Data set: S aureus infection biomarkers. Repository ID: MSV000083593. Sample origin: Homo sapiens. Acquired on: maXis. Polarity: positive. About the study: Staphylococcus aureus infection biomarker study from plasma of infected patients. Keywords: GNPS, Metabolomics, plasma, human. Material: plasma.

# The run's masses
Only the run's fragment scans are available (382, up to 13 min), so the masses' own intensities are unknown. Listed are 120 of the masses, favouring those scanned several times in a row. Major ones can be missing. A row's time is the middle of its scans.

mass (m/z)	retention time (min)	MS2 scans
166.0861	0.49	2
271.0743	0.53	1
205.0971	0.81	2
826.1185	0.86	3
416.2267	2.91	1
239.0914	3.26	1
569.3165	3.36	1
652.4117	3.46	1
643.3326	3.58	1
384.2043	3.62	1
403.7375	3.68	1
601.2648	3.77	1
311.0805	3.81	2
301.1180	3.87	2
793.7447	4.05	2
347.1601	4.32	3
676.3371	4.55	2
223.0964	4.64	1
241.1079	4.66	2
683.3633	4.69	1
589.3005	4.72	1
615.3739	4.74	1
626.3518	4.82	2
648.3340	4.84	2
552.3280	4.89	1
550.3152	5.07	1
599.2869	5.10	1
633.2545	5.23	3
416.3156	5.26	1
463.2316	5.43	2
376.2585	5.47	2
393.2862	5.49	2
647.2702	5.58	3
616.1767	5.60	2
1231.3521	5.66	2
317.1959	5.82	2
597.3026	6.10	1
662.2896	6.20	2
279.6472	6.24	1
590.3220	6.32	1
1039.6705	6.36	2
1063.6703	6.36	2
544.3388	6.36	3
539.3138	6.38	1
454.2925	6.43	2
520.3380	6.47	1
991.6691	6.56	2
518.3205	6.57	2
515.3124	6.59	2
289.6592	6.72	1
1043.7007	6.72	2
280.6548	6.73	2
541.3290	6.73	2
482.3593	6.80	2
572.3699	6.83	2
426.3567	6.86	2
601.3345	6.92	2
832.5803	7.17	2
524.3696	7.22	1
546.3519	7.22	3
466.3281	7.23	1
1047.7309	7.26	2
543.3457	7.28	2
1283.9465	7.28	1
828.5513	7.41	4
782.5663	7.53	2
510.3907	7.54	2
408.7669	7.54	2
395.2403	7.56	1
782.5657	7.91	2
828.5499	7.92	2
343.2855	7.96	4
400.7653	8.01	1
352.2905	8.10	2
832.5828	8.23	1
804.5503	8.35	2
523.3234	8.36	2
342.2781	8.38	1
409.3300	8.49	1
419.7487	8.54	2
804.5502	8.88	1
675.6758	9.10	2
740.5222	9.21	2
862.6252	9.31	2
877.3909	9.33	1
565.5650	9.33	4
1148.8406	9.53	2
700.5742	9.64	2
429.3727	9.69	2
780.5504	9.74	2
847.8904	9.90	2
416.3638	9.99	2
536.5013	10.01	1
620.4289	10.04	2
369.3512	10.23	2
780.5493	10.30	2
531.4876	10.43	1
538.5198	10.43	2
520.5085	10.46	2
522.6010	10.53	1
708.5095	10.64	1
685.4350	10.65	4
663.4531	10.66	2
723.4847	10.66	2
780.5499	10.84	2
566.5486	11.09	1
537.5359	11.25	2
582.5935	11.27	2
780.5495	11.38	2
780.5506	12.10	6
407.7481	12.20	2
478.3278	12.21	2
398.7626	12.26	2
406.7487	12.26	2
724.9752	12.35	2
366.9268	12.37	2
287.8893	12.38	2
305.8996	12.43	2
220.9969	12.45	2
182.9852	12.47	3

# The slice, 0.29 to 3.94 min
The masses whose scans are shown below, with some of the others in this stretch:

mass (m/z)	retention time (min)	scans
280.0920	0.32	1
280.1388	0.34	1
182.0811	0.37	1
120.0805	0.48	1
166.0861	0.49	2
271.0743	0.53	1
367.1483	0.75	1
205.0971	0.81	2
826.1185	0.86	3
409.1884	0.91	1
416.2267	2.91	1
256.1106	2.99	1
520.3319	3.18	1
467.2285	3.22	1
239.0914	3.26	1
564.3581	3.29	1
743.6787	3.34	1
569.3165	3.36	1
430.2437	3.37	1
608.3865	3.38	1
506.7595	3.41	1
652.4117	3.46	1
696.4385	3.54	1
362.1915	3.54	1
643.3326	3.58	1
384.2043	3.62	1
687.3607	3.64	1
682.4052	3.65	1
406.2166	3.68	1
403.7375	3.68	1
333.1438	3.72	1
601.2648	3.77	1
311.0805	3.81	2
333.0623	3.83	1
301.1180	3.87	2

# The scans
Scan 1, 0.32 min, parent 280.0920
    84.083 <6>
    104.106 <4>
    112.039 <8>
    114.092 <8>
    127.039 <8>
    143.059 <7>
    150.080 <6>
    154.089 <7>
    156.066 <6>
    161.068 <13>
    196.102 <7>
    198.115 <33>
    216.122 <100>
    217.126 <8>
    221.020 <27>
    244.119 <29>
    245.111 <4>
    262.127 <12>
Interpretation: Ion formula C8H20NNaO6P+; adduct and structure open. This scan alone may not settle the call.

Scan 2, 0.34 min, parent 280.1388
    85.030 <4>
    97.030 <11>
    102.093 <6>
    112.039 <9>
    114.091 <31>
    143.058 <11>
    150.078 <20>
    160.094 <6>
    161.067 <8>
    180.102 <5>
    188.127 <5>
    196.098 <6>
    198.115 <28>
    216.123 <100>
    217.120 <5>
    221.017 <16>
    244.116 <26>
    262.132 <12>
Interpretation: Likely formula C11H21NO7 ([M+H]+, ion C11H22NO7+). This scan alone may not settle the call.
Possible structures for C11H21NO7 [M+H]+ (probability): CC(C)C(NC(C=O)C(O)C(O)C(O)CO)C(=O)O: 0.19; N-(1-deoxy-fructopyranos-1-yl)-valine betaine, CC(C)C(NCC1(O)OCC(O)C(O)C1O)C(=O)O: 0.17; CC(C)C(NCC(=O)C(O)C(O)C(O)CO)C(=O)O: 0.16; N-(1-Deoxy-1-fructosyl)valine, CC(C)C(NCC1(O)OC(CO)C(O)C1O)C(=O)O: 0.07; something else: 0.41
Peak formulas, by exact mass: 112.039 C5H6NO2+; 114.091 C6H12NO+; 180.102 C10H14NO2+; 196.098 C10H14NO3+; 216.123 C10H18NO4+

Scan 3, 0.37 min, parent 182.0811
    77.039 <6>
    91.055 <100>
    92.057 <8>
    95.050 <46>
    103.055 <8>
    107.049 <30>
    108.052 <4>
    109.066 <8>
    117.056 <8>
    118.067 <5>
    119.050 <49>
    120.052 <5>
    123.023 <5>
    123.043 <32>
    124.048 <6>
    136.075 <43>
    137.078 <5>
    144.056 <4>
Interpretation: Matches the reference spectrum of Tyrosine. Formula C9H11NO3, ion [M+H]+, structure NC(Cc1ccc(O)cc1)C(=O)O. Class: Carboxylic acids and derivatives.
Peak formulas, by exact mass: 77.039 C6H5+ phenyl; 95.050 C6H7O+ (*c1ccc(O)cc1); 107.049 C7H7O+ hydroxybenzyl; 109.066 C7H9O+ (*Cc1ccc(O)cc1); 119.050 C8H7O+; 123.043 C7H7O2+; 136.075 C8H10NO+ tyrosine immonium

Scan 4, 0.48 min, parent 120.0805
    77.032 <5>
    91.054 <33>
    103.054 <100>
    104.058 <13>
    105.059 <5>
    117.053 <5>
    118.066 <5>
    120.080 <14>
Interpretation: Ion formula C8H10N+; adduct and structure open.
Peak formulas, by exact mass: 91.054 C7H7+; 103.054 C8H7+; 120.080 C8H10N+ (precursor)

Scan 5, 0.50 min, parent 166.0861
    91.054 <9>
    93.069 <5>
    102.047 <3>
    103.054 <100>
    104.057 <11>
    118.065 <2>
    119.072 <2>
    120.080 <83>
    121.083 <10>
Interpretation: Ion formula C9H12NO2+; adduct and structure open.
Peak formulas, by exact mass: 91.054 C7H7+; 93.069 C7H9+; 103.054 C8H7+; 120.080 C8H10N+

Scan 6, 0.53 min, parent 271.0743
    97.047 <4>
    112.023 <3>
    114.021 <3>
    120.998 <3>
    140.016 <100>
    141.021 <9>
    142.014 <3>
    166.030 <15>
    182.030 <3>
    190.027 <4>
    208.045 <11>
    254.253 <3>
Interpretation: [M+H]+ of C11H14N2O4S, probably 3-(Cystein-S-yl)paracetamol, CC(=O)Nc1ccc(O)c(SCC(N)C(=O)O)c1. Class: Carboxylic acids and derivatives.
Possible structures for C11H14N2O4S [M+H]+ (probability): 3-(Cystein-S-yl)paracetamol, CC(=O)Nc1ccc(O)c(SCC(N)C(=O)O)c1: 0.74; something else: 0.26
Peak formulas, by exact mass: 140.016 C6H6NOS+

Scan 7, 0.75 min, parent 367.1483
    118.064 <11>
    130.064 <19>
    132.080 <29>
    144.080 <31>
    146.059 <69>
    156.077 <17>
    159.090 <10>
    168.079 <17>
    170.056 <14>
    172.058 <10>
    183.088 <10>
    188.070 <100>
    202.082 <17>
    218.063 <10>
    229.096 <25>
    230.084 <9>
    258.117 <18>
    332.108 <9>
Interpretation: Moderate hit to 1-beta-D-Glucopyranosyl-L-tryptophan, NC(Cc1cn(C2OC(CO)C(O)C(O)C2O)c2ccccc12)C(=O)O; C17H22N2O7 as [M+H]+. The formula is firmer than the structure. Class: Nucleoside and nucleotide analogues.
Peak formulas, by exact mass: 118.064 C8H8N+; 132.080 C9H10N+; 144.080 C10H10N+; 146.059 C9H8NO+; 168.079 C9H12O3+•; 183.088 C9H13NO3+•; 188.070 C11H10NO2+; 229.096 C13H13N2O2+

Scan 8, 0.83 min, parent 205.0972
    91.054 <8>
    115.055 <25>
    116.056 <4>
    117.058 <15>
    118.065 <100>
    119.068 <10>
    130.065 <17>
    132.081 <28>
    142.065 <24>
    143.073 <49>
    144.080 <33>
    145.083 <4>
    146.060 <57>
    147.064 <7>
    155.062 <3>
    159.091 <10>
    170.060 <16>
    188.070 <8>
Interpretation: Level 2: Tryptophan | C11H12N2O2 | [M+H]+ | NC(Cc1c[nH]c2ccccc12)C(=O)O.
Peak formulas, by exact mass: 91.054 C7H7+; 115.055 C9H7+; 117.058 C8H7N+•; 118.065 C8H8N+ (*c1c[nH]c2ccccc12); 130.065 C9H8N+ indolylmethyl (quinolinium); 132.081 C9H10N+ (*Cc1c[nH]c2ccccc12); 142.065 C10H8N+; 143.073 C10H9N+•; 144.080 C10H10N+; 146.060 C9H8NO+; 159.091 C10H11N2+ tryptophan immonium; 170.060 C11H8NO+; 188.070 C11H10NO2+

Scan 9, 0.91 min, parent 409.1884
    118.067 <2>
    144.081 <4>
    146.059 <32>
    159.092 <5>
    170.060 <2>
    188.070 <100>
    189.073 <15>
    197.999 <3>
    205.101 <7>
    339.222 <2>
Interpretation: Ion formula C22H25N4O4+; adduct and structure open. Class: Indoles and derivatives.
Peak formulas, by exact mass: 146.059 C9H8NO+; 159.092 C10H11N2+; 188.070 C11H10NO2+; 205.101 C16H13+

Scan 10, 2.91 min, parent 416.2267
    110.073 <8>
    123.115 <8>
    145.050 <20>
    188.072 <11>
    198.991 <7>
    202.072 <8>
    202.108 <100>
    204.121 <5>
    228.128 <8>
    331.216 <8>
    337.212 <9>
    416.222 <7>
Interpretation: Likely formula C20H33NO8 ([M+H]+, ion C20H34NO8+). This scan alone may not settle the call.
Possible structures for C20H33NO8 [M+H]+ (probability): COC(=O)CCC(=O)OC1CC(C)(C)N(CCOC(=O)CCC(=O)O)C(C)(C)C1 (in silico): 0.17; something else: 0.83
Peak formulas, by exact mass: 145.050 C6H9O4+; 202.108 C9H16NO4+

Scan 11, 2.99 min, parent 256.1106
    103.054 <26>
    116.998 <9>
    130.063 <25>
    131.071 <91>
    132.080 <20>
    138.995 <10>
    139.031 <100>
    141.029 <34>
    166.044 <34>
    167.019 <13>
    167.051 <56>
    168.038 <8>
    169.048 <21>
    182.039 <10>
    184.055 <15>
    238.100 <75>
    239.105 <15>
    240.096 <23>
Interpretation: Ion formula C13H19ClNO2+; adduct and structure open. Another ion of the same compound would help confirm this.

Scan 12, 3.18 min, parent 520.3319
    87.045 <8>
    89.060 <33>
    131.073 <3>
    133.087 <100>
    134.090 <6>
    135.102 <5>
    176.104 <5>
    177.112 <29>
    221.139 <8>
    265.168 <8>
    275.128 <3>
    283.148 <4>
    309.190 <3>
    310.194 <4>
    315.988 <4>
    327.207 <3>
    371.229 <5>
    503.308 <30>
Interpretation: [M+NH4]+ of C22H46O12. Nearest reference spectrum undecaethylene glycol, OCCOCCOCCOCCOCCOCCOCCOCCOCCOCCOCCO; the fit is partial, so an isomer is as likely. Class: Organic oxygen compounds / Organooxygen compounds.
Peak formulas, by exact mass: 89.060 C4H9O2+; 133.087 C6H13O3+; 177.112 C8H17O4+; 221.139 C10H21O5+; 503.308 C22H47O12+

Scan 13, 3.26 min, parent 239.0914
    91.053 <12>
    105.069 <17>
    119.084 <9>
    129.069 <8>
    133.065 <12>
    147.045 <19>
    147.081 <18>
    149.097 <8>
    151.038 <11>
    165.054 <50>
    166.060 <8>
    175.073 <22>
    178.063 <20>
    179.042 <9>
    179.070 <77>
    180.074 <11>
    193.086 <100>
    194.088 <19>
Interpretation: Likely formula C12H14O5 ([M+H]+, ion C12H15O5+).
Possible structures for C12H14O5 [M+H]+ (probability): 3-carboxy-4-methyl-5-propylene-2-furanpropanoic acid, CC=Cc1oc(CCC(=O)O)c(C(=O)O)c1C: 0.40; 3,4-dimethyl-5-carboxyethyl-2-furanacrylic acid, Cc1c(C=CC(=O)O)oc(CCC(=O)O)c1C: 0.05; something else: 0.55
Peak formulas, by exact mass: 91.053 C7H7+; 105.069 C8H9+; 119.084 C9H11+; 129.069 C10H9+; 133.065 C9H9O+; 147.081 C10H11O+; 149.097 C10H13O+; 151.038 C8H7O3+; 165.054 C9H9O3+; 178.063 C10H10O3+•; 179.070 C10H11O3+; 193.086 C11H13O3+

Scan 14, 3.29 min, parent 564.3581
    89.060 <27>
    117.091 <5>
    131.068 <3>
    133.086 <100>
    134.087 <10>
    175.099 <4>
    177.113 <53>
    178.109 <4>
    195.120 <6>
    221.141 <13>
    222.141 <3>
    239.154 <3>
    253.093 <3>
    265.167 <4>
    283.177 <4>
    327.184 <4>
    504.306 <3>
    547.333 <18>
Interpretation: Level 3: C24H50O13 | [M+NH4]+ | dodecaethylene glycol or isomer | OCCOCCOCCOCCOCCOCCOCCOCCOCCOCCOCCOCCO. (Organic oxygen compounds > Organooxygen compounds).
Peak formulas, by exact mass: 89.060 C4H9O2+; 117.091 C6H13O2+; 133.086 C6H13O3+; 177.113 C8H17O4+; 221.141 C13H19NO2+•; 547.333 C24H51O13+

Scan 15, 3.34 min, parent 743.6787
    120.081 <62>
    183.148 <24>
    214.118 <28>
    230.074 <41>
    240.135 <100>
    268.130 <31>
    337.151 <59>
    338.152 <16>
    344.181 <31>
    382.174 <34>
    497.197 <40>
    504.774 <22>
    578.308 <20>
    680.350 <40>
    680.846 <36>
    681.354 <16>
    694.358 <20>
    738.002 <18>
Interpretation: Low-mass fragments fit 120.081 C8H10N+.

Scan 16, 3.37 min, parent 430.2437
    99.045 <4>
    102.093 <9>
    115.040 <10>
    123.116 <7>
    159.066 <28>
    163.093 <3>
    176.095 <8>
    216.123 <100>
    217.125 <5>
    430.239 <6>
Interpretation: [M+H]+ of C21H35NO8, probably COC(=O)CCC(=O)OCCN1C(C)(C)CC(OC(=O)CCC(=O)OC)CC1(C)C. Class: Carboxylic acids and derivatives.
Possible structures for C21H35NO8 [M+H]+ (probability): COC(=O)CCC(=O)OCCN1C(C)(C)CC(OC(=O)CCC(=O)OC)CC1(C)C: 0.78; something else: 0.22
Peak formulas, by exact mass: 115.040 C5H7O3+ (*C(=O)CCC(=O)OC); 123.116 C9H15+; 159.066 C7H11O4+ (*CCOC(=O)CCC(=O)OC); 216.123 C10H18NO4+; 430.239 C21H36NO8+ (precursor)

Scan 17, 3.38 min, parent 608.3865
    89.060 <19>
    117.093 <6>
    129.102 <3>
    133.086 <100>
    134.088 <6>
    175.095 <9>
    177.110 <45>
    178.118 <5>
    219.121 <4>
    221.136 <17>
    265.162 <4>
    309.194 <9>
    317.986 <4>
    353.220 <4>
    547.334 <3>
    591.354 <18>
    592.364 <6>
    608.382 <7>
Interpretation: [M+NH4]+ of C26H54O14, probably HO-PEG13-OH, OCCOCCOCCOCCOCCOCCOCCOCCOCCOCCOCCOCCOCCO. Class: Organooxygen compounds. This scan alone may not settle the call.
Possible structures for C26H54O14 [M+NH4]+ (probability): HO-PEG13-OH, OCCOCCOCCOCCOCCOCCOCCOCCOCCOCCOCCOCCOCCO: 0.79; something else: 0.21
Peak formulas, by exact mass: 89.060 C4H9O2+ (*CCOCCO); 133.086 C6H13O3+ (*CCOCCOCCO); 608.382 C26H58NO14+ (precursor)

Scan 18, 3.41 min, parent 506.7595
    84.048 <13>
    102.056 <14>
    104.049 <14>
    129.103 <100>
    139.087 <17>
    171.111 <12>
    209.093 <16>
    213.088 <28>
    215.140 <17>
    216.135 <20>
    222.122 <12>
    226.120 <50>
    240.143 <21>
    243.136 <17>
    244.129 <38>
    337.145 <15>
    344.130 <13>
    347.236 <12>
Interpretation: Low-mass fragments fit 139.087 C7H11N2O+, 129.103 C6H13N2O+, 104.049 C7H6N+.

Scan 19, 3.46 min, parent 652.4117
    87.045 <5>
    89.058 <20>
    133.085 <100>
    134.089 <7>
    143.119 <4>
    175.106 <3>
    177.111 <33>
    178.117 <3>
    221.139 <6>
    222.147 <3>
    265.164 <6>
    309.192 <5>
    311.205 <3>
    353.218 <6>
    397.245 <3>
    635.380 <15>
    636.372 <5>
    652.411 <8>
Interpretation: [M+NH4]+ of C28H58O15, probably HO-PEG14-OH, OCCOCCOCCOCCOCCOCCOCCOCCOCCOCCOCCOCCOCCOCCO. Class: Organooxygen compounds.
Possible structures for C28H58O15 [M+NH4]+ (probability): HO-PEG14-OH, OCCOCCOCCOCCOCCOCCOCCOCCOCCOCCOCCOCCOCCOCCO: 0.85; something else: 0.15
Peak formulas, by exact mass: 87.045 C4H7O2+; 133.085 C6H13O3+ (*CCOCCOCCO); 177.111 C8H17O4+ (*CCOCCOCCOCCO); 221.139 C10H21O5+ (*CCOCCOCCOCCOCCO); 265.164 C12H25O6+ (*CCOCCOCCOCCOCCOCCO); 309.192 C14H29O7+ (*CCOCCOCCOCCOCCOCCOCCO); 353.218 C16H33O8+ (*CCOCCOCCOCCOCCOCCOCCOCCO); 635.380 C28H59O15+; 652.411 C28H62NO15+ (precursor)

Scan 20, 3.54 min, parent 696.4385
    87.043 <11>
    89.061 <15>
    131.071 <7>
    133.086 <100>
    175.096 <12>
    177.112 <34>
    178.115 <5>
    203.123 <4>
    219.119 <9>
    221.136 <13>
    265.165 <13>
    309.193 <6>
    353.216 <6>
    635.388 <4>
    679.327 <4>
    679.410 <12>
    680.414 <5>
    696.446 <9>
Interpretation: Tentatively HO-PEG15-OH, OCCOCCOCCOCCOCCOCCOCCOCCOCCOCCOCCOCCOCCOCCOCCO (C30H62O16, [M+NH4]+). Class: Organooxygen compounds.
Possible structures for C30H62O16 [M+NH4]+ (probability): HO-PEG15-OH, OCCOCCOCCOCCOCCOCCOCCOCCOCCOCCOCCOCCOCCOCCOCCO: 0.70; something else: 0.30
Peak formulas, by exact mass: 87.043 C4H7O2+; 131.071 C6H11O3+; 133.086 C6H13O3+; 175.096 C8H15O4+; 177.112 C8H17O4+; 265.165 C12H25O6+; 353.216 C16H33O8+; 635.388 C28H59O15+; 679.410 C30H63O16+

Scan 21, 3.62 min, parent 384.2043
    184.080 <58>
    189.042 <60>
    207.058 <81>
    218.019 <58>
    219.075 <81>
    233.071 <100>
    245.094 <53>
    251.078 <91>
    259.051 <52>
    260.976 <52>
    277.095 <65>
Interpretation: Ion formula probably C23H27N3NaO+. Another ion of the same compound would help confirm this. Some main peaks are unassigned, so the spectrum may be mixed.

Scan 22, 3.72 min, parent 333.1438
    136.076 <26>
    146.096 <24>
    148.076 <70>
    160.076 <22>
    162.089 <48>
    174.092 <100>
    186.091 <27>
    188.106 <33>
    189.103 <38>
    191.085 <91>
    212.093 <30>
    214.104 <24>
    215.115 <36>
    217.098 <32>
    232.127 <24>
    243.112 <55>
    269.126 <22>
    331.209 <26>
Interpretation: Ion formula probably C17H21N2O5+.
Peak formulas, by exact mass: 136.076 C8H10NO+; 146.096 C10H12N+; 148.076 C9H10NO+; 160.076 C10H10NO+; 174.092 C11H12NO+; 186.091 C12H12NO+; 188.106 C12H14NO+; 189.103 C11H13N2O+; 191.085 C15H11+; 212.093 C13H12N2O+•; 217.098 C12H13N2O2+; 243.112 C14H15N2O2+; 269.126 C13H19NO5+•

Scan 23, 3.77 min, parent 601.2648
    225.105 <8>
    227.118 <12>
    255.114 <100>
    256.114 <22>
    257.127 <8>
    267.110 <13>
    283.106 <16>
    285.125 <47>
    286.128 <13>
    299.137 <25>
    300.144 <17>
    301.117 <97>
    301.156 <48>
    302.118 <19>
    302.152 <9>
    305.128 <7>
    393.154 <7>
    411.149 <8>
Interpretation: Likely formula C33H36N4O7 ([M+H]+, ion C33H37N4O7+). Class: Tetrapyrroles and derivatives.
Peak formulas, by exact mass: 227.118 C14H15N2O+; 255.114 C15H15N2O2+; 256.114 C7H18N3O7+; 257.127 C15H17N2O2+; 267.110 C11H15N4O4+; 283.106 C16H15N2O3+; 299.137 C17H19N2O3+; 300.144 C14H22NO6+; 301.117 C16H17N2O4+; 301.156 C17H21N2O3+; 305.128 C19H17N2O2+; 393.154 C21H21N4O4+

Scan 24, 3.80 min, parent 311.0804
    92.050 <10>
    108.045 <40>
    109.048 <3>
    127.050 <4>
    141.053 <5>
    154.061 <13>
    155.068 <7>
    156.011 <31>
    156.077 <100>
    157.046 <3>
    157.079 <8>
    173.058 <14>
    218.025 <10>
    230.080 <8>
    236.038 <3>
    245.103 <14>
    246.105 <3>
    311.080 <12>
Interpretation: [M+H]+ of C12H14N4O4S, probably Sulfadimethoxine, COc1cc(NS(=O)(=O)c2ccc(N)cc2)nc(OC)n1. Class: Benzene and substituted derivatives.
Possible structures for C12H14N4O4S [M+H]+ (probability): Sulfadimethoxine, COc1cc(NS(=O)(=O)c2ccc(N)cc2)nc(OC)n1: 0.79; sulphamoprine, COc1cc(OC)nc(NS(=O)(=O)c2ccc(N)cc2)n1: 0.09; Sulfadoxine, COc1ncnc(NS(=O)(=O)c2ccc(N)cc2)c1OC: 0.05; something else: 0.07
Peak formulas, by exact mass: 92.050 C6H6N+ (*c1ccc(N)cc1); 108.045 C6H6NO+; 154.061 C6H8N3O2+ (*Nc1cc(OC)nc(OC)n1); 156.011 C6H6NO2S+ (*S(=O)(=O)c1ccc(N)cc1); 156.077 C6H10N3O2+ (*Nc1cc(OC)nc(OC)n1); 173.058 C9H7N3O+•; 218.025 C9H6N4OS+•; 245.103 C12H13N4O2+; 311.080 C12H15N4O4S+ (precursor)

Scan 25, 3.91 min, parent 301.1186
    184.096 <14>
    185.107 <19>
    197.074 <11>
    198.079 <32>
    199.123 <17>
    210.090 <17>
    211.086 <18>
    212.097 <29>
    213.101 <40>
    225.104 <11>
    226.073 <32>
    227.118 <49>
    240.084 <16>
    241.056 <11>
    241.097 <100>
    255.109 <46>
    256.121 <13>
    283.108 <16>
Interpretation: Likely formula C16H16N2O4 ([M+H]+, ion C16H17N2O4+).
Peak formulas, by exact mass: 185.107 C12H13N2+; 198.079 C12H10N2O+•; 199.123 C13H15N2+; 210.090 C14H12NO+; 211.086 C13H11N2O+; 213.101 C13H13N2O+; 226.073 C13H10N2O2+•; 227.118 C14H15N2O+; 241.097 C14H13N2O2+; 256.121 C15H16N2O2+•; 283.108 C16H15N2O3+

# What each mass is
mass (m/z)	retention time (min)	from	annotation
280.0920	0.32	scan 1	probably C8H20NNaO6P+
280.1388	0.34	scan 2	probably C11H21NO7 [M+H]+
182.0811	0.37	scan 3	putatively Tyrosine, C9H11NO3 [M+H]+
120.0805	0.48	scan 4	C8H10N+
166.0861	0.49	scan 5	C9H12NO2+
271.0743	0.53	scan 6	likely 3-(Cystein-S-yl)paracetamol, C11H14N2O4S [M+H]+
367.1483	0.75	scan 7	tentatively 1-beta-D-Glucopyranosyl-L-tryptophan or an isomer, C17H22N2O7 [M+H]+
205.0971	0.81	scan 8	putatively Tryptophan, C11H12N2O2 [M+H]+
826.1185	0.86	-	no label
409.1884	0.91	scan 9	C22H25N4O4+
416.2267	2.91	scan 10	probably C20H33NO8 [M+H]+
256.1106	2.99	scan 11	probably C13H19ClNO2+
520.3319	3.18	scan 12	tentatively undecaethylene glycol or an isomer, C22H46O12 [M+NH4]+, usually a lab contaminant
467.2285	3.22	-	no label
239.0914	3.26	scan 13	probably C12H14O5 [M+H]+
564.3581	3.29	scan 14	tentatively dodecaethylene glycol or an isomer, C24H50O13 [M+NH4]+, usually a lab contaminant
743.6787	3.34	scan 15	no label
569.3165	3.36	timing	probably [M+Na]+ of the molecule that gives 564.3581 (tentatively dodecaethylene glycol or an isomer), usually a lab contaminant
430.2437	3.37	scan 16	likely COC(=O)CCC(=O)OCCN1C(C)(C)CC(OC(=O)CCC(=O)OC)CC1(C)C, C21H35NO8 [M+H]+, usually a lab contaminant
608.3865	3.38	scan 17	likely HO-PEG13-OH, C26H54O14 [M+NH4]+, usually a lab contaminant
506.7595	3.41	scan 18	no label
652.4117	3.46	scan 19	likely HO-PEG14-OH, C28H58O15 [M+NH4]+, usually a lab contaminant
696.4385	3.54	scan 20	tentatively HO-PEG15-OH, C30H62O16 [M+NH4]+, usually a lab contaminant
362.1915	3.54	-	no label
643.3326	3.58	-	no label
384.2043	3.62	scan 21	tentatively C23H27N3NaO+ (the spectrum may be mixed)
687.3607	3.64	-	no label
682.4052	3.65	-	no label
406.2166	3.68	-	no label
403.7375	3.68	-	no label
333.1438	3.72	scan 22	tentatively C17H21N2O5+
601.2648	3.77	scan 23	probably C33H36N4O7 [M+H]+
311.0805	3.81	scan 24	likely Sulfadimethoxine, C12H14N4O4S [M+H]+, often an added standard
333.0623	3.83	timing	probably [M+Na]+ of the molecule that gives 311.0805 (likely Sulfadimethoxine), often an added standard
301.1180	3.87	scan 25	probably C16H16N2O4 [M+H]+

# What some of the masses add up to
- At 3.29 min, 2 masses probably come from one molecule, tentatively dodecaethylene glycol or an isomer (C24H50O13), usually a lab contaminant: 564.3581 [M+NH4]+ and 569.3165 [M+Na]+.
- At 3.81 min, 2 masses probably come from one molecule, likely Sulfadimethoxine (C12H14N4O4S), often an added standard: 311.0805 [M+H]+ and 333.0623 [M+Na]+.